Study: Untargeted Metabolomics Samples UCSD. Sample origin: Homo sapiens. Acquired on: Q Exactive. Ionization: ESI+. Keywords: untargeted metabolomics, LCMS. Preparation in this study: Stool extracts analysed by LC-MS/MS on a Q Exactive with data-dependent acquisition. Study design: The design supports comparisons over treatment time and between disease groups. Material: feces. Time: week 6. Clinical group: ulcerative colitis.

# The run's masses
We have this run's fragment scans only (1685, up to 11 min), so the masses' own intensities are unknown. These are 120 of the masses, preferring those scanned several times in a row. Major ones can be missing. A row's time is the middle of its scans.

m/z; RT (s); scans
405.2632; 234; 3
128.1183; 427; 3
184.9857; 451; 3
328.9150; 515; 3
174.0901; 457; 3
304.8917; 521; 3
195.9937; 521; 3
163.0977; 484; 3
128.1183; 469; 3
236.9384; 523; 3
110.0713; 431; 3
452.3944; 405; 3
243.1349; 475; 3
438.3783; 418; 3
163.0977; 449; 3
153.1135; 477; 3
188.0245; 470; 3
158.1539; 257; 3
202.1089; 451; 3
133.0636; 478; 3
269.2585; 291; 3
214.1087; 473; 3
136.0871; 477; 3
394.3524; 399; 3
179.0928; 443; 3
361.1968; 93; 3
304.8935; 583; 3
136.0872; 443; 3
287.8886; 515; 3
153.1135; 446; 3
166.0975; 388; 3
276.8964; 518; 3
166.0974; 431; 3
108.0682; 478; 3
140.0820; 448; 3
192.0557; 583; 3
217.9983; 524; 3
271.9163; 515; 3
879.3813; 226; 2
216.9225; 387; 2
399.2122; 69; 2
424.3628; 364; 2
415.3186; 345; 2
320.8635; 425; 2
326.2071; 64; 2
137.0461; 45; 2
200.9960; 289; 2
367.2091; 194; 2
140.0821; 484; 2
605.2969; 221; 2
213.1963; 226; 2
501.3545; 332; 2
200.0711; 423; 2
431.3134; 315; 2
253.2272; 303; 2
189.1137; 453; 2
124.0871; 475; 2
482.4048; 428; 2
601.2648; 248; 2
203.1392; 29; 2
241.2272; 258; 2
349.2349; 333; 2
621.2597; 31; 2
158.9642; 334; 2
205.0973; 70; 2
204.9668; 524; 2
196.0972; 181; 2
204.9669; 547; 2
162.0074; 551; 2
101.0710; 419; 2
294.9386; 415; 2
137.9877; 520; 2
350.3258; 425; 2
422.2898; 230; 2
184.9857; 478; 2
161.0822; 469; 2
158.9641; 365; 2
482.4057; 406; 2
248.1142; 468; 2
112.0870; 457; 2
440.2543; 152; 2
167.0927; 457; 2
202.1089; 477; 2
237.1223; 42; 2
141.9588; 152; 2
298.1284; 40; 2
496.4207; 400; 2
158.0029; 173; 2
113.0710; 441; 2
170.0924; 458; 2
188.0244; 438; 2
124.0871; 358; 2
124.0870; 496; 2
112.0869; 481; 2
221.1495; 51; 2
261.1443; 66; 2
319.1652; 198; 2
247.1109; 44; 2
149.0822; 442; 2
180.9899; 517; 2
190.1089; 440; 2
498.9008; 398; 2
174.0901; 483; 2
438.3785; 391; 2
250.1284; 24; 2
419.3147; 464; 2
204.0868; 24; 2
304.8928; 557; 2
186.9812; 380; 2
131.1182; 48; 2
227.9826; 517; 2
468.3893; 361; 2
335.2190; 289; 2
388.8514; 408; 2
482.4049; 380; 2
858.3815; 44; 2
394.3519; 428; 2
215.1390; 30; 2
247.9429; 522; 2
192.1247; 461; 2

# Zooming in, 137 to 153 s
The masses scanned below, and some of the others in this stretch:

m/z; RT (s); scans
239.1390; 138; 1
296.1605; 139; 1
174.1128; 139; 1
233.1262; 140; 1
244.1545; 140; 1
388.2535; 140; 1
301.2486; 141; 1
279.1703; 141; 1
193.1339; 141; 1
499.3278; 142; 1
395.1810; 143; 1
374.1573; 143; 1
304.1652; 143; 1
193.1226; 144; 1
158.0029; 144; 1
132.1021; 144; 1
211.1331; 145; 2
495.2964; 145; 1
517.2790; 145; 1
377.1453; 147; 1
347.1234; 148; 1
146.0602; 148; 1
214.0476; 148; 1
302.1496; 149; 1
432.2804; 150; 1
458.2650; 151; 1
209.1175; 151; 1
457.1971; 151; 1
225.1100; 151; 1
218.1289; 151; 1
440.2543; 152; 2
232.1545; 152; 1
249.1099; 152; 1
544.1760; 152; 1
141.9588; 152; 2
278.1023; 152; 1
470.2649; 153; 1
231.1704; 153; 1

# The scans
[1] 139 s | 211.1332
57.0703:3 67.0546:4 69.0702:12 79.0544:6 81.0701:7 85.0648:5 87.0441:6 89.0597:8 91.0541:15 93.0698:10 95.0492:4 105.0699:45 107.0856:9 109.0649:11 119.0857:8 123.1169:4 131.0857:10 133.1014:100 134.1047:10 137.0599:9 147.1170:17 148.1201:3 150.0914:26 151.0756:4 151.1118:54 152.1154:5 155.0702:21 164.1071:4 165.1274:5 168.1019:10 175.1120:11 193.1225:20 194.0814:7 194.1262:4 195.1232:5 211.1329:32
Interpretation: [M+H]+ of C12H18O3. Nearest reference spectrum Jasmonic acid, CCC=CCC1C(=O)CCC1CC(=O)O; the fit is partial, so an isomer is as likely. Class: Lipids and lipid-like molecules / Fatty Acyls.
Annotated peaks: 211.1329 C12H19O3+ precursor | 193.1225 C12H17O2+ | 175.1120 C12H15O+ | 165.1274 C11H17O+ | 155.0702 C8H11O3+ | 151.1118 C10H15O+ | 151.0756 C9H11O2+ | 147.1170 C11H15+ | 137.0599 C8H9O2+ | 133.1014 C10H13+ | 131.0857 C10H11+ | 123.1169 C9H15+ | 119.0857 C9H11+ | 109.0649 C7H9O+ | 107.0856 C8H11+ | 105.0699 C8H9+ | 95.0492 C6H7O+ | 93.0698 C7H9+ | 91.0541 C7H7+ | 85.0648 C5H9O+ | 81.0701 C6H9+ | 79.0544 C6H7+ | 69.0702 C5H9+ | 67.0546 C5H7+ | 57.0703 C4H9+

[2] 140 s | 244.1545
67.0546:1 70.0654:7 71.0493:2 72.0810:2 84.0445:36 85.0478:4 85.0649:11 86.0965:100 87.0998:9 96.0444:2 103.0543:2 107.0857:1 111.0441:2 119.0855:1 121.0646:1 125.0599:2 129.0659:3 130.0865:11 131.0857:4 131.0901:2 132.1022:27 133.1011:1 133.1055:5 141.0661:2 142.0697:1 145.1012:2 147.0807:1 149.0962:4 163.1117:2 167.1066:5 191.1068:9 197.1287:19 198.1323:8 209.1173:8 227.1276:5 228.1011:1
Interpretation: Composition C12H22NO4+; not identified further. Estimated probability 1.00. Class: Carboxylic acids and derivatives.
Annotated peaks: 227.1276 C12H19O4+ | 209.1173 C12H17O3+ | 191.1068 C12H15O2+ | 167.1066 C10H15O2+ | 132.1022 C6H14NO2+ | 131.0857 C10H11+ | 130.0865 C6H12NO2+ | 86.0965 C5H12N+ | 85.0649 C5H9O+ | 84.0445 C4H6NO+ | 70.0654 C4H8N+

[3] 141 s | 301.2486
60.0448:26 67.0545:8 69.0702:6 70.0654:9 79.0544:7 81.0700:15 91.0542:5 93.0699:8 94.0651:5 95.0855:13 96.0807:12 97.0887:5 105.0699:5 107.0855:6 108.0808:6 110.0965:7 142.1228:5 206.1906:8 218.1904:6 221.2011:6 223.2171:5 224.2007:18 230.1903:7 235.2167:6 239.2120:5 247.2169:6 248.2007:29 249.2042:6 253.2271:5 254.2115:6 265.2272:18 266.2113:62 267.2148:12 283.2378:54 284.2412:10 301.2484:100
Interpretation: Tentative composition C16H33N2O3+. Estimated probability 0.86.
Annotated peaks: 301.2484 C16H33N2O3+ precursor | 283.2378 C16H31N2O2+ | 266.2113 C16H28NO2+ | 265.2272 C16H29N2O+ | 254.2115 C15H28NO2+ | 253.2271 C15H29N2O+ | 248.2007 C16H26NO+ | 247.2169 C16H27N2+ | 239.2120 C14H27N2O+ | 235.2167 C15H27N2+ | 230.1903 C16H24N+ | 224.2007 C14H26NO+ | 223.2171 C14H27N2+ | 221.2011 C14H25N2+ | 218.1904 C15H24N+ | 206.1906 C14H24N+ | 142.1228 C8H16NO+ | 110.0965 C7H12N+ | 108.0808 C7H10N+ | 107.0855 C8H11+ | 105.0699 C8H9+ | 96.0807 C6H10N+ | 95.0855 C7H11+ | 94.0651 C6H8N+ | 93.0699 C7H9+ | 91.0542 C7H7+ | 81.0700 C6H9+ | 79.0544 C6H7+ | 70.0654 C4H8N+ | 69.0702 C5H9+ | 67.0545 C5H7+ | 60.0448 C2H6NO+

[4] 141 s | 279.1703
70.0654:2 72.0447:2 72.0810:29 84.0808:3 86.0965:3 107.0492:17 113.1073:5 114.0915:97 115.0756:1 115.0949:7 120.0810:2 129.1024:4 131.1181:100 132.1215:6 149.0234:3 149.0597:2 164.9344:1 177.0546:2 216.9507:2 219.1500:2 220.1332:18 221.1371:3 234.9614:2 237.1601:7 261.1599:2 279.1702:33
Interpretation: C15H23N2O3+; most likely C15H22N2O3 as [M+H]+. No structure assigned. Estimated probability 0.97. Class: Phenols.
Chance of each structure for C15H22N2O3 [M+H]+: 13% CC(=O)NCCCCNC(=O)CCc1ccccc1O (in silico) | 3% CC(=O)NCCCCNC(=O)CCc1ccc(O)cc1 (in silico) | 84% none of these
Annotated peaks: 279.1702 C15H23N2O3+ precursor | 237.1601 C13H21N2O2+ | 220.1332 C13H18NO2+ | 131.1181 C6H15N2O+ | 114.0915 C6H12NO+ | 113.1073 C6H13N2+ | 107.0492 C7H7O+ | 72.0810 C4H10N+

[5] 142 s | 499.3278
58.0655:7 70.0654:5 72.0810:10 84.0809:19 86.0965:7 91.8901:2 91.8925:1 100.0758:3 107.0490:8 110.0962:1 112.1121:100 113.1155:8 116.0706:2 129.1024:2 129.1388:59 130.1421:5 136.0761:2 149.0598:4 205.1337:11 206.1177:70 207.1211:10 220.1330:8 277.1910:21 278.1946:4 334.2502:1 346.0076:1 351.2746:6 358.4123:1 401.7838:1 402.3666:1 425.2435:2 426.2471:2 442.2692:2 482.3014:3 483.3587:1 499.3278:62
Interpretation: Tentatively O=C(CCc1ccccc1O)NCCCNCCCCNCCCNC(=O)CCc1ccccc1O or a related isomer (C28H42N4O4, [M+H]+). Estimated probability 0.51. Class: Phenols.
Chance of each structure for C28H42N4O4 [M+H]+: 17% O=C(CCc1ccccc1O)NCCCNCCCCNCCCNC(=O)CCc1ccccc1O | 7% NCCCNCCCCN(CCCNC(=O)CCc1ccc(O)cc1)C(=O)CCc1ccc(O)cc1 (in silico) | 4% O=C(CCc1ccc(O)cc1)NCCCNCCCCNCCCNC(=O)CCc1ccc(O)cc1 | 72% none of these
Annotated peaks: 499.3278 C28H43N4O4+ precursor | 351.2746 C19H35N4O2+ | 277.1910 C16H25N2O2+ | 220.1330 C13H18NO2+ | 206.1177 C12H16NO2+ | 205.1337 C12H17N2O+ | 129.1388 C7H17N2+ | 112.1121 C7H14N+ | 107.0490 C7H7O+ | 86.0965 C5H12N+ | 84.0809 C5H10N+ | 72.0810 C4H10N+ | 70.0654 C4H8N+ | 58.0655 C3H8N+

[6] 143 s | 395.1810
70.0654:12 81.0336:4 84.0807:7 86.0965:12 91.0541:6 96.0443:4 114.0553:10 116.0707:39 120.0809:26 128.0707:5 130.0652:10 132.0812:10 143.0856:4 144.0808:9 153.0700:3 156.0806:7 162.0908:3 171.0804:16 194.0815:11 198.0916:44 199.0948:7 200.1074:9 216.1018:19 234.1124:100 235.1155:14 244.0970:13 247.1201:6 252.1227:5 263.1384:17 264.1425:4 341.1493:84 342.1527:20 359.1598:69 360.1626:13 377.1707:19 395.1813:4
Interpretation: C19H27N2O7+; most likely C19H26N2O7 as [M+H]+. No structure assigned. Estimated probability 0.96. Class: Carboxylic acids and derivatives.
Annotated peaks: 395.1813 C19H27N2O7+ precursor | 377.1707 C19H25N2O6+ | 359.1598 C19H23N2O5+ | 341.1493 C19H21N2O4+ | 263.1384 C14H19N2O3+ | 252.1227 C13H18NO4+ | 244.0970 C14H14NO3+ | 234.1124 C13H16NO3+ | 216.1018 C13H14NO2+ | 200.1074 C13H14NO+ | 198.0916 C13H12NO+ | 194.0815 C10H12NO3+ | 171.0804 C12H11O+ | 156.0806 C11H10N+ | 144.0808 C10H10N+ | 143.0856 C11H11+ | 132.0812 C9H10N+ | 130.0652 C9H8N+ | 128.0707 C6H10NO2+ | 120.0809 C8H10N+ | 116.0707 C5H10NO2+ | 114.0553 C5H8NO2+ | 91.0541 C7H7+ | 86.0965 C5H12N+ | 84.0807 C5H10N+ | 81.0336 C5H5O+ | 70.0654 C4H8N+

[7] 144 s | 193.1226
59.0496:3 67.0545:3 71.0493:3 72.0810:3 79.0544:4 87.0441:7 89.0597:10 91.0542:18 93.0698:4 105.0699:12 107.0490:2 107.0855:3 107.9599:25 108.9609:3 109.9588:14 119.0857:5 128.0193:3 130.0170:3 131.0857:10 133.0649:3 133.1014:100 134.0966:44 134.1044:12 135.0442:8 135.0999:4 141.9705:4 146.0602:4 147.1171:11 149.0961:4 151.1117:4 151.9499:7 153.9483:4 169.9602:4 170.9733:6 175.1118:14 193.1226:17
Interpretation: Comes out with scan 1, and together they fit one molecule, C12H18O3, as [M+H]+ there and [M+H-H2O]+ here. So this ion is probably C12H17O2+.
Annotated peaks: 193.1226 C12H17O2+ precursor | 175.1118 C12H15O+ | 151.1117 C10H15O+ | 149.0961 C10H13O+ | 147.1171 C11H15+ | 135.0442 C8H7O2+ | 133.1014 C10H13+ | 131.0857 C10H11+ | 119.0857 C9H11+ | 105.0699 C8H9+ | 91.0542 C7H7+ | 87.0441 C4H7O2+

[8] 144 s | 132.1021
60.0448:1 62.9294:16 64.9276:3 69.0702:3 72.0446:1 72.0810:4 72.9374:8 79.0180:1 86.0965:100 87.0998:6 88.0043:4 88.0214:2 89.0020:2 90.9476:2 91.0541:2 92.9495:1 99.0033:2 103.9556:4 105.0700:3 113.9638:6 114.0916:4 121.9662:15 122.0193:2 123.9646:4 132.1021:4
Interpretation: C6H14NO2+; most likely C6H13NO2 as [M+H]+. No structure assigned. Estimated probability 0.97. Class: Carboxylic acids and derivatives.
Chance of each structure for C6H13NO2 [M+H]+: 39% Leucine, CC(C)CC(N)C(=O)O | 13% Isoleucine, CCC(C)C(N)C(=O)O | 48% none of these
Annotated peaks: 132.1021 C6H14NO2+ precursor | 114.0916 C6H12NO+ | 86.0965 C5H12N+

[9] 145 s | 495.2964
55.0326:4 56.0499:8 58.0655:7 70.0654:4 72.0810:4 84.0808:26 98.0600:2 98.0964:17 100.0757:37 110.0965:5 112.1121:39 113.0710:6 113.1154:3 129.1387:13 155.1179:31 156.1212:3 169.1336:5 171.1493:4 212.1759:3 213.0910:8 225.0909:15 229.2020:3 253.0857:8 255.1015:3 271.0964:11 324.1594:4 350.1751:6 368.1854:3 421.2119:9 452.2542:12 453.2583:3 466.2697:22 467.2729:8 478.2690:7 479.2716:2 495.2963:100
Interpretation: C28H39N4O4+; most likely C28H38N4O4 as [M+H]+. No structure assigned. Estimated probability 0.95. Class: Macrolactams.
Chance of each structure for C28H38N4O4 [M+H]+: 17% O=C1CC2NCCCNCCCCN(CCCN1)C(=O)CCc1ccc(O)c(c1)Oc1ccc2cc1 (in silico) | 3% O=C1CC2NCCCNCCCCN(CCCN1)C(=O)C(Cc1ccc(O)cc1)c1cc2ccc1O (in silico) | 80% none of these
Annotated peaks: 495.2963 C28H39N4O4+ precursor | 478.2690 C28H36N3O4+ | 466.2697 C27H36N3O4+ | 452.2542 C26H34N3O4+ | 421.2119 C25H29N2O4+ | 368.1854 C22H26NO4+ | 350.1751 C22H24NO3+ | 324.1594 C20H22NO3+ | 271.0964 C16H15O4+ | 255.1015 C16H15O3+ | 253.0857 C16H13O3+ | 229.2020 C11H25N4O+ | 225.0909 C15H13O2+ | 213.0910 C14H13O2+ | 212.1759 C11H22N3O+ | 171.1493 C9H19N2O+ | 169.1336 C9H17N2O+ | 155.1179 C8H15N2O+ | 129.1387 C7H17N2+ | 113.0710 C5H9N2O+ | 112.1121 C7H14N+ | 110.0965 C7H12N+ | 100.0757 C5H10NO+ | 98.0964 C6H12N+ | 98.0600 C5H8NO+ | 84.0808 C5H10N+ | 72.0810 C4H10N+ | 70.0654 C4H8N+ | 58.0655 C3H8N+ | 56.0499 C3H6N+

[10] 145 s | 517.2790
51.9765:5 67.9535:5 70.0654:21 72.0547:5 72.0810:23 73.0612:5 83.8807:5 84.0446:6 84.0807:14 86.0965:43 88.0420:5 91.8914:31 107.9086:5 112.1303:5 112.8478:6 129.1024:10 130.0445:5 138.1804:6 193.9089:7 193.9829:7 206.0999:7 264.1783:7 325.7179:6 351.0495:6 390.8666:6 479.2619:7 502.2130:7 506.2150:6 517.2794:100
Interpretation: Comes out with scan 9, and together they fit one molecule, C28H38N4O4, as [M+H]+ there and [M+Na]+ here. The ion is then C28H38N4NaO4+.

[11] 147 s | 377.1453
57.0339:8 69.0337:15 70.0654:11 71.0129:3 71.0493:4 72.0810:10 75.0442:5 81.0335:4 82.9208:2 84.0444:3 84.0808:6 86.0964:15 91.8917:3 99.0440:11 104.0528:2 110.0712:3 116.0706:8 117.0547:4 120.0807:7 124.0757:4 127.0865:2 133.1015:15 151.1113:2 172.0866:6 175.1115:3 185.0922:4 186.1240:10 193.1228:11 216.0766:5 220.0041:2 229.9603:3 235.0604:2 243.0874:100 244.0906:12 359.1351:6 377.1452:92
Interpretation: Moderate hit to Riboflavin, Cc1cc2nc3c(=O)[nH]c(=O)nc-3n(CC(O)C(O)C(O)CO)c2cc1C; C17H20N4O6 as [M+H]+. The formula is firmer than the structure. Class: Pteridines and derivatives.
Annotated peaks: 377.1452 C17H21N4O6+ precursor | 359.1351 C17H19N4O5+ | 216.0766 C11H10N3O2+ | 172.0866 C10H10N3+ | 117.0547 C5H9O3+ | 99.0440 C5H7O2+ | 81.0335 C5H5O+ | 75.0442 C3H7O2+ | 71.0493 C4H7O+ | 71.0129 C3H3O2+ | 69.0337 C4H5O+ | 57.0339 C3H5O+

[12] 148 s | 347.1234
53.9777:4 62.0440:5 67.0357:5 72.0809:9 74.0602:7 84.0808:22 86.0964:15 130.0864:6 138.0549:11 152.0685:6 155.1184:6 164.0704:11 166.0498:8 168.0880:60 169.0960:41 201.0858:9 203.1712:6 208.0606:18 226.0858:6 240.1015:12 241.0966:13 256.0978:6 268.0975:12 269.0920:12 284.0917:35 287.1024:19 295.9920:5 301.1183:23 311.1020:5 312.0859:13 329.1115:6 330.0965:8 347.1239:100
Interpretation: Composition C17H19N2O6+; not identified further. Estimated probability 0.99.
Annotated peaks: 347.1239 C17H19N2O6+ precursor | 330.0965 C17H16NO6+ | 312.0859 C17H14NO5+ | 311.1020 C17H15N2O4+ | 301.1183 C16H17N2O4+ | 287.1024 C15H15N2O4+ | 284.0917 C16H14NO4+ | 269.0920 C15H13N2O3+ | 268.0975 C16H14NO3+ | 256.0978 C15H14NO3+ | 241.0966 C14H13N2O2+ | 240.1015 C15H14NO2+ | 226.0858 C14H12NO2+ | 208.0606 C10H10NO4+ | 166.0498 C8H8NO3+ | 164.0704 C9H10NO2+ | 138.0549 C7H8NO2+ | 130.0864 C6H12NO2+ | 86.0964 C5H12N+ | 84.0808 C5H10N+ | 74.0602 C3H8NO+ | 72.0809 C4H10N+

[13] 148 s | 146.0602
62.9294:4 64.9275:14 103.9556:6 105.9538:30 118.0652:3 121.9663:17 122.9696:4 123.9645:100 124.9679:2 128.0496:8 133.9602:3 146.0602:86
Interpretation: Tentative composition C9H8NO+. Some main peaks are unassigned, so the spectrum may be mixed.

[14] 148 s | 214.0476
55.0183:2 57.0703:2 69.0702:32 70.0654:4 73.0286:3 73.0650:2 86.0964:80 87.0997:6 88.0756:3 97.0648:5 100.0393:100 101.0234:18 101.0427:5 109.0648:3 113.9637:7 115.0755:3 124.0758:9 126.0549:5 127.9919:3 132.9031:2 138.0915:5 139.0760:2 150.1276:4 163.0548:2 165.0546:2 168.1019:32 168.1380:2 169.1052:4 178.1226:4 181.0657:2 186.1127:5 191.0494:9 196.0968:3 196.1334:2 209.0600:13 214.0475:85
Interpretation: Tentative composition C10H9NNaO3+. Another ion of the same compound would help confirm this.

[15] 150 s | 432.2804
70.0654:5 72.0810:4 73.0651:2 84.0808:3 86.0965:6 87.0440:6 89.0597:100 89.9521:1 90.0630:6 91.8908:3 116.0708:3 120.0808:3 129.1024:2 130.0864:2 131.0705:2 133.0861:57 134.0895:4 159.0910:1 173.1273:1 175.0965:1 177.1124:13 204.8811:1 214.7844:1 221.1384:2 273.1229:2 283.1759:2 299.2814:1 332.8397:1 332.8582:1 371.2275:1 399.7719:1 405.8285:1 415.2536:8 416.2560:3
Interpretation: Likely Nonaethylene glycol, OCCOCCOCCOCCOCCOCCOCCOCCOCCO (C18H38O10, [M+NH4]+). Estimated probability 0.86. Class: Organooxygen compounds.
Chance of each structure for C18H38O10 [M+NH4]+: 86% Nonaethylene glycol, OCCOCCOCCOCCOCCOCCOCCOCCOCCO | 14% none of these
Annotated peaks: 415.2536 C18H39O10+ | 177.1124 C8H17O4+ (*CCOCCOCCOCCO) | 133.0861 C6H13O3+ (*CCOCCOCCO) | 89.0597 C4H9O2+ (*CCOCCO) | 87.0440 C4H7O2+

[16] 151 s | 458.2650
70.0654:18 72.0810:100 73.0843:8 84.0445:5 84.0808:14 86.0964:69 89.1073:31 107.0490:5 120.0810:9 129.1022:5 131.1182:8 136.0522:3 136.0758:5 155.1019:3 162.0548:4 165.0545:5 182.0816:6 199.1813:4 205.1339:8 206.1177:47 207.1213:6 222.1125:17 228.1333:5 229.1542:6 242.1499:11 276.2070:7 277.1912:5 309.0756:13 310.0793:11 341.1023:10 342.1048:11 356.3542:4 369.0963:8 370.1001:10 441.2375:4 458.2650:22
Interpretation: C25H36N3O5+; most likely C25H35N3O5 as [M+H]+. No structure assigned. Estimated probability 0.92. Class: Phenols. A better scan would help confirm this.
Chance of each structure for C25H35N3O5 [M+H]+: 9% NCCCCN(CCCNC(=O)CCc1ccc(O)cc1)C(=O)CCc1ccc(O)c(O)c1 (in silico) | 5% NCCCCN(CCCNC(=O)CCc1ccc(O)c(O)c1)C(=O)CCc1ccc(O)cc1 (in silico) | 86% none of these
Annotated peaks: 458.2650 C25H36N3O5+ precursor | 441.2375 C25H33N2O5+ | 277.1912 C16H25N2O2+ | 276.2070 C16H26N3O+ | 242.1499 C11H20N3O3+ | 229.1542 C11H21N2O3+ | 222.1125 C12H16NO3+ | 206.1177 C12H16NO2+ | 205.1339 C12H17N2O+ | 199.1813 C11H23N2O+ | 182.0816 C9H12NO3+ | 165.0545 C9H9O3+ | 162.0548 C9H8NO2+ | 136.0758 C8H10NO+ | 131.1182 C6H15N2O+ | 129.1022 C6H13N2O+ | 120.0810 C8H10N+ | 107.0490 C7H7O+ | 89.1073 C4H13N2+ | 86.0964 C5H12N+ | 84.0808 C5H10N+ | 84.0445 C4H6NO+ | 72.0810 C4H10N+ | 70.0654 C4H8N+

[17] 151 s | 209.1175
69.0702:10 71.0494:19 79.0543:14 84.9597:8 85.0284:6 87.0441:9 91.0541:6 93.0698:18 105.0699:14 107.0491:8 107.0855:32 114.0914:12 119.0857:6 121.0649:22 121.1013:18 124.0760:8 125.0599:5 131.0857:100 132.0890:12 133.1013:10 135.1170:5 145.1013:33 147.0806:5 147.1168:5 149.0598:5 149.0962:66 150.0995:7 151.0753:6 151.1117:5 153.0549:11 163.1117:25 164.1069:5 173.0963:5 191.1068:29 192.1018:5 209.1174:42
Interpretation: Tentatively 12-hydroxyjasmonic acid, O=C(O)CC1CCC(=O)C1CC=CCCO or a related isomer (C12H18O4, [M+H-H2O]+). Estimated probability 0.64.
Chance of each structure for C12H18O4 [M+H-H2O]+: 23% 12-hydroxyjasmonic acid, O=C(O)CC1CCC(=O)C1CC=CCCO | 6% 4'-hydroxyjasmonic acid, CC(O)C=CCC1C(=O)CCC1CC(=O)O | 71% none of these
Annotated peaks: 209.1174 C12H17O3+ precursor | 191.1068 C12H15O2+ | 173.0963 C12H13O+ | 163.1117 C11H15O+ | 153.0549 C8H9O3+ | 151.1117 C10H15O+ | 151.0753 C9H11O2+ | 149.0962 C10H13O+ | 149.0598 C9H9O2+ | 147.1168 C11H15+ | 147.0806 C10H11O+ | 145.1013 C11H13+ | 135.1170 C10H15+ | 133.1013 C10H13+ | 131.0857 C10H11+ | 125.0599 C7H9O2+ | 121.1013 C9H13+ | 121.0649 C8H9O+ | 119.0857 C9H11+ | 107.0855 C8H11+ | 107.0491 C7H7O+ | 105.0699 C8H9+ | 93.0698 C7H9+ | 91.0541 C7H7+ | 87.0441 C4H7O2+ | 85.0284 C4H5O2+ | 79.0543 C6H7+ | 71.0494 C4H7O+ | 69.0702 C5H9+

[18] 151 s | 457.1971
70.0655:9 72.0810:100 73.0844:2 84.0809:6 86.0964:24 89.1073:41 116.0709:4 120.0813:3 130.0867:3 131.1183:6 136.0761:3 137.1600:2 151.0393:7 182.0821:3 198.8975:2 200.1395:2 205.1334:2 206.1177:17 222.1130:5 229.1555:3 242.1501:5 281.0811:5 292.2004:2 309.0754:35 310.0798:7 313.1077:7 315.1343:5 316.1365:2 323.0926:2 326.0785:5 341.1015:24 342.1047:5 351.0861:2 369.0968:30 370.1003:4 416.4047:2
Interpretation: Tentative composition C24H29N2O7+. Estimated probability 0.53.
Annotated peaks: 369.0968 C20H17O7+ | 341.1015 C19H17O6+ | 315.1343 C17H19N2O4+ | 313.1077 C18H17O5+ | 309.0754 C18H13O5+ | 281.0811 C17H13O4+ | 222.1130 C12H16NO3+ | 206.1177 C12H16NO2+ | 151.0393 C8H7O3+ | 131.1183 C6H15N2O+ | 116.0709 C5H10NO2+ | 89.1073 C4H13N2+ | 86.0964 C5H12N+ | 84.0809 C5H10N+ | 72.0810 C4H10N+ | 70.0655 C4H8N+

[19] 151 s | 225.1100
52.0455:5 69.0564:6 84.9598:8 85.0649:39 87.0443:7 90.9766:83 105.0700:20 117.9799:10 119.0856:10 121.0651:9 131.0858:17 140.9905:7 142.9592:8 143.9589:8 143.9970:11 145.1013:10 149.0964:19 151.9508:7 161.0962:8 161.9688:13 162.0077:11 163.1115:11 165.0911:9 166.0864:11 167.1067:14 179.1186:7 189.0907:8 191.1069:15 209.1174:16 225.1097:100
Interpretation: Composition C10H18NaO4+; not identified further. Another ion of the same compound would help confirm this.

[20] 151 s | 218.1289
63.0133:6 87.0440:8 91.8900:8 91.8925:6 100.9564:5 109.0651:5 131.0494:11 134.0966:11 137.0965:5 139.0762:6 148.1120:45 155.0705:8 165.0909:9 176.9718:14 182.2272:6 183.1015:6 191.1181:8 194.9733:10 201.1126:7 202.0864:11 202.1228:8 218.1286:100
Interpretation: Tentative composition C12H16N3O+. The call may need more than this one scan.

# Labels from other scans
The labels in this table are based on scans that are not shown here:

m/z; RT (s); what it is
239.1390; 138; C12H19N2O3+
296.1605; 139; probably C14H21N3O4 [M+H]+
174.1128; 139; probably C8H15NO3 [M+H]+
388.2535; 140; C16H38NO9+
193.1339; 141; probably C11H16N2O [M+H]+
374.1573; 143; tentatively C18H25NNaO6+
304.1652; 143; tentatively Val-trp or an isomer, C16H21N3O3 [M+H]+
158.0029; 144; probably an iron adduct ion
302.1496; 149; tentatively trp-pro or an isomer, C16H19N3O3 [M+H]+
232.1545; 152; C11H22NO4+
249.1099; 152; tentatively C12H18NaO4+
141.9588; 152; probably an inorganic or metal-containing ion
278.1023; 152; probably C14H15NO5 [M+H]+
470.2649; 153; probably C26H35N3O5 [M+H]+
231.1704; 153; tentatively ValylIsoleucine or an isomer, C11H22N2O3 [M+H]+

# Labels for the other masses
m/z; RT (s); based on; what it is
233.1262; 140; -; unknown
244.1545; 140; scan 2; C12H22NO4+
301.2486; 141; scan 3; tentatively C16H33N2O3+
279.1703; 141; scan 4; probably C15H22N2O3 [M+H]+
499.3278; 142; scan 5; tentatively O=C(CCc1ccccc1O)NCCCNCCCCNCCCNC(=O)CCc1ccccc1O or an isomer, C28H42N4O4 [M+H]+
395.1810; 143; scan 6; probably C19H26N2O7 [M+H]+
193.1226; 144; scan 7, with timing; probably [M+H-H2O]+ of the molecule that gives 211.1331 (tentatively Jasmonic acid or an isomer)
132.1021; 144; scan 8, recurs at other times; probably C6H13NO2 [M+H]+ (perhaps background, or a peak's tail)
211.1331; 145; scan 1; tentatively Jasmonic acid or an isomer, C12H18O3 [M+H]+
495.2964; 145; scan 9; probably C28H38N4O4 [M+H]+
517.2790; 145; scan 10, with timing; probably [M+Na]+ of the molecule that gives 495.2964 (C28H38N4O4)
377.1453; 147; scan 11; tentatively Riboflavin or an isomer, C17H20N4O6 [M+H]+
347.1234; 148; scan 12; C17H19N2O6+
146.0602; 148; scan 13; tentatively C9H8NO+ (the spectrum may be mixed)
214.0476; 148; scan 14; tentatively C10H9NNaO3+
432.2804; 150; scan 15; likely Nonaethylene glycol, C18H38O10 [M+NH4]+, usually a lab contaminant
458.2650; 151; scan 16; probably C25H35N3O5 [M+H]+
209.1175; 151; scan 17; tentatively 12-hydroxyjasmonic acid or an isomer, C12H18O4 [M+H-H2O]+
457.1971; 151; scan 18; tentatively C24H29N2O7+
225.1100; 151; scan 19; probably C10H18NaO4+
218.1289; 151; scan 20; tentatively C12H16N3O+
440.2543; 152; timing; probably [M+H-H2O]+ of the molecule that gives 458.2650 (C25H35N3O5)
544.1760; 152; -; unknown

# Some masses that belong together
- At 145 s, 2 masses probably come from one molecule, tentatively Jasmonic acid or an isomer (C12H18O3): 211.1331 [M+H]+ and 193.1226 [M+H-H2O]+.
- At 145 s, 2 masses probably come from one molecule, C28H38N4O4: 495.2964 [M+H]+ and 517.2790 [M+Na]+.
- At 151 s, 2 masses probably come from one molecule, C25H35N3O5: 458.2650 [M+H]+ and 440.2543 [M+H-H2O]+.